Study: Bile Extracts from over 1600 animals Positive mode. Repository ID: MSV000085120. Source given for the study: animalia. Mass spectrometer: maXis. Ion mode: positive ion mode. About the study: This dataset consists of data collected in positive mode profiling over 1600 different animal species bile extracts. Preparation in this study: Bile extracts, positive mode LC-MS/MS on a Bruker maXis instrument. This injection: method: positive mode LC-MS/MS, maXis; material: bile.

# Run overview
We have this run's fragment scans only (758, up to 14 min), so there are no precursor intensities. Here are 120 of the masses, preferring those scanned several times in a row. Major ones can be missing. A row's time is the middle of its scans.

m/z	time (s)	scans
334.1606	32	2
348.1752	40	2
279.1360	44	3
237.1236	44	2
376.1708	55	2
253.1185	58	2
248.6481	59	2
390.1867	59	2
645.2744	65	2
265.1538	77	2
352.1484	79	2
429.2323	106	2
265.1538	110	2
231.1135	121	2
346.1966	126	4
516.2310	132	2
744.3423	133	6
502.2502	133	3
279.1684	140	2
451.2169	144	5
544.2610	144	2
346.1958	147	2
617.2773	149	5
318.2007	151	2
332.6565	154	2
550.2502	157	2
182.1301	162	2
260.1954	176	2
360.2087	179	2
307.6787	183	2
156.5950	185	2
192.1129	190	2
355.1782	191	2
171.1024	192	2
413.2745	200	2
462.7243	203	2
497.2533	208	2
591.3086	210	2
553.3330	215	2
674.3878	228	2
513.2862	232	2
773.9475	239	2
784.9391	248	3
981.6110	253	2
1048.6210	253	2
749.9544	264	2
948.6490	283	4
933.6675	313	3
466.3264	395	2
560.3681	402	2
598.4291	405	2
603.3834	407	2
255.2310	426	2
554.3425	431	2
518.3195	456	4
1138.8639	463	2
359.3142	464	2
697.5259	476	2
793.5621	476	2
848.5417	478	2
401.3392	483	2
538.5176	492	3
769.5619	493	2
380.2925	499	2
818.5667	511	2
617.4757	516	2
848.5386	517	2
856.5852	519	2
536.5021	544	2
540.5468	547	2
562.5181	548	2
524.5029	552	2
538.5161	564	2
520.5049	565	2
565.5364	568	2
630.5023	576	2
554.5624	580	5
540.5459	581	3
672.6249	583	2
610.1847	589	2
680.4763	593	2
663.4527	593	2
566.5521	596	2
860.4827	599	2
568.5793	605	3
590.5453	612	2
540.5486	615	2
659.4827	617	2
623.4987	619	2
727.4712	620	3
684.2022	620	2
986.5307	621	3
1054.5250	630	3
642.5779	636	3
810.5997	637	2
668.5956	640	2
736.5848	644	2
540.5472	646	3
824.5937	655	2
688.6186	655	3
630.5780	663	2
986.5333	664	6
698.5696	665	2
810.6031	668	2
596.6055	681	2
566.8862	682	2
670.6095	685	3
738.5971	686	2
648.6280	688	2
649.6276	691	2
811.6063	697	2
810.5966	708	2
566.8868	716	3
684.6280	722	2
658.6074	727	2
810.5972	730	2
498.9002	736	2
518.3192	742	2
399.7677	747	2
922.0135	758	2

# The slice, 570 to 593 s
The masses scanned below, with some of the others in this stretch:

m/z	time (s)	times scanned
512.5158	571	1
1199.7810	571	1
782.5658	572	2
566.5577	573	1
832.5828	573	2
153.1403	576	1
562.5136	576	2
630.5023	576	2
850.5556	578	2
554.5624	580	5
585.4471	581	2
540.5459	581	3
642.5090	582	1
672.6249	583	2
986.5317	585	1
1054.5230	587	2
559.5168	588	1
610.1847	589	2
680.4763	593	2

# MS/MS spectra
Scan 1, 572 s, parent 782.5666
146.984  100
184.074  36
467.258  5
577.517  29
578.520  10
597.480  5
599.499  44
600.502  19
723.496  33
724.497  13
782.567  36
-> Composition C42H82NNaO8P+; not identified further. Confidence 1.00. Class: Glycerophospholipids.
Peak formulas, by exact mass:
- m/z 782.567 precursor
- m/z 723.496 C39H73NaO8P+ (loss of C3H9N)
- m/z 146.984 C4H4O4P+

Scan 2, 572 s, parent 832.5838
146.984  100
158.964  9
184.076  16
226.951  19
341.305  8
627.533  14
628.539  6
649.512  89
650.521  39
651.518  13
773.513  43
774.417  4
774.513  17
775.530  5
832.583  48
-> Ion formula probably C46H84NNaO8P+. Confidence 0.61.
Peak formulas, by exact mass:
- m/z 832.583 precursor
- m/z 775.530 C43H77NaO8P+ (loss of C3H7N)
- m/z 773.513 C43H75NaO8P+ (loss of C3H9N)
- m/z 341.305 C21H41O3+
- m/z 184.076 C12H10NO+

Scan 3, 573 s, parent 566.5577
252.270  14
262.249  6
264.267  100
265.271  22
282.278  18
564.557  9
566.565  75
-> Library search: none. Candidate ion formulas, none certain: C40H72N+, score 0.17.

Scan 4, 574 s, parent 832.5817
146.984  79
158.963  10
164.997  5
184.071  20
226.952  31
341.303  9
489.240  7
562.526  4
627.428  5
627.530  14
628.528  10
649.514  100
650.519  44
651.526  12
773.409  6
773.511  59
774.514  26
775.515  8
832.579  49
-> Ion formula probably C46H84NNaO8P+. Confidence 0.61.
Peak formulas, by exact mass:
- m/z 832.579 precursor
- m/z 773.511 C43H75NaO8P+ (loss of C3H9N)
- m/z 489.240 C25H39NaO6P+
- m/z 341.303 C21H41O3+

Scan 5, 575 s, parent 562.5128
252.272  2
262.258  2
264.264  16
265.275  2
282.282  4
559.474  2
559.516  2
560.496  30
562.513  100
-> Ion formula probably C36H68NO3+. A better scan would help confirm this.

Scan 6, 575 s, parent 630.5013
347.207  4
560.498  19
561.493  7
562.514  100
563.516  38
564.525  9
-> Reads as inorganic or metal-containing ion. Confidence 0.80.

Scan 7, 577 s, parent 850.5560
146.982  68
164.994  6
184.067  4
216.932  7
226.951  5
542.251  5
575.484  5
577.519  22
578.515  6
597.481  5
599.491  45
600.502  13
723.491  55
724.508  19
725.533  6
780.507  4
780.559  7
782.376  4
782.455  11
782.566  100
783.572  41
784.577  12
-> Ion formula probably C45H82NNaO10P+. This ion alone may not settle the call. Confidence 0.61.
Peak formulas, by exact mass:
- m/z 146.982 C2H5NaO4P+

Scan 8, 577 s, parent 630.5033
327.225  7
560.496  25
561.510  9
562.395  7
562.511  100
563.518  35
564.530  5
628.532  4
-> Reads as inorganic or metal-containing ion. A better scan would help confirm this. Confidence 0.72.

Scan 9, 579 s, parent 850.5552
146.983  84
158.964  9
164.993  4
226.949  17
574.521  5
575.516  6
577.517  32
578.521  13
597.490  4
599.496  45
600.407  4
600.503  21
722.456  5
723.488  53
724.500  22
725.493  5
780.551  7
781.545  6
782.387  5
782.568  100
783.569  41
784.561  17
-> Ion formula probably C45H82NNaO10P+. This ion alone may not settle the call. Confidence 0.54.

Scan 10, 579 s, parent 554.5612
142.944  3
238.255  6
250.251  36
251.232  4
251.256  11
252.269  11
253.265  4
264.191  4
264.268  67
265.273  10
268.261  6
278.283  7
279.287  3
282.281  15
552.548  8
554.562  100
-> Ion formula probably C34H72N3O2+. This ion alone may not settle the call. Confidence 0.61.
Peak formulas, by exact mass:
- m/z 554.562 precursor
- m/z 282.281 C18H36NO+
- m/z 278.283 C19H36N+
- m/z 268.261 C17H34NO+
- m/z 264.268 C18H34N+
- m/z 253.265 C16H33N2+
- m/z 252.269 C17H34N+
- m/z 250.251 C17H32N+
- m/z 238.255 C16H32N+

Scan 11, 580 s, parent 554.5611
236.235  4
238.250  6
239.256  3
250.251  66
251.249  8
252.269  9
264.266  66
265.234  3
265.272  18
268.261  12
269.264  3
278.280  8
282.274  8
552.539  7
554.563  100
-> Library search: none. Candidate ion formulas, none certain: C39H72N+, score 0.19.

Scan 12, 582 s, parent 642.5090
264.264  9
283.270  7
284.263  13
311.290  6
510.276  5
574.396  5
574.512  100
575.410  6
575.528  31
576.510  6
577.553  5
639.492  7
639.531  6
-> Reads as inorganic or metal-containing ion. A better scan would help confirm this. Confidence 0.54.

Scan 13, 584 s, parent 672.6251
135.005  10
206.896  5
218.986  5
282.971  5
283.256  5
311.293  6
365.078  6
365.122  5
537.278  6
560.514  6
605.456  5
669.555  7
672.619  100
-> Ion formula probably C42H83NNaO3+. This ion alone may not settle the call.

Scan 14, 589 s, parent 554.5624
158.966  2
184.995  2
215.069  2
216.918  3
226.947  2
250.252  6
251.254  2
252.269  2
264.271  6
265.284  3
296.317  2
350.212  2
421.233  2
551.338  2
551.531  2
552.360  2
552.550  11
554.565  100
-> Ion formula probably C34H72N3O2+. This ion alone may not settle the call.

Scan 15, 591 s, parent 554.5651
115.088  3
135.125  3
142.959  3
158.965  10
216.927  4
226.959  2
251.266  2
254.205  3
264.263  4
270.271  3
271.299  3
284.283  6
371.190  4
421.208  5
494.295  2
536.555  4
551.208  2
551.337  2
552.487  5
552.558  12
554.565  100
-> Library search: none. Formula: undetermined. Losses from the precursor: H2O to 536.555. Small ions: 115.088 C5H11N2O+.

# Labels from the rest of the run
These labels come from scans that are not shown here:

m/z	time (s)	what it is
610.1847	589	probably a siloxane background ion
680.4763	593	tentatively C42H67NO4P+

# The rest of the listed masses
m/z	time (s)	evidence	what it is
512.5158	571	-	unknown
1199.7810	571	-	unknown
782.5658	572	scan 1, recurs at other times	C42H82NNaO8P+ (perhaps background, or a peak's tail)
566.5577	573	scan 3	unknown
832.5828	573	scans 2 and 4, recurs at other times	tentatively C46H84NNaO8P+ (perhaps background, or a peak's tail)
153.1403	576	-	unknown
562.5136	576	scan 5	tentatively C36H68NO3+
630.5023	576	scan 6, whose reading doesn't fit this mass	unknown
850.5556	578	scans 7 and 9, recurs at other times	tentatively C45H82NNaO10P+ (perhaps background, or a peak's tail)
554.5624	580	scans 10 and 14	tentatively C34H72N3O2+
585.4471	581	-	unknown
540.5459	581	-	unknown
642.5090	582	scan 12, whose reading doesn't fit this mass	unknown
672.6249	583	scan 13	tentatively C42H83NNaO3+
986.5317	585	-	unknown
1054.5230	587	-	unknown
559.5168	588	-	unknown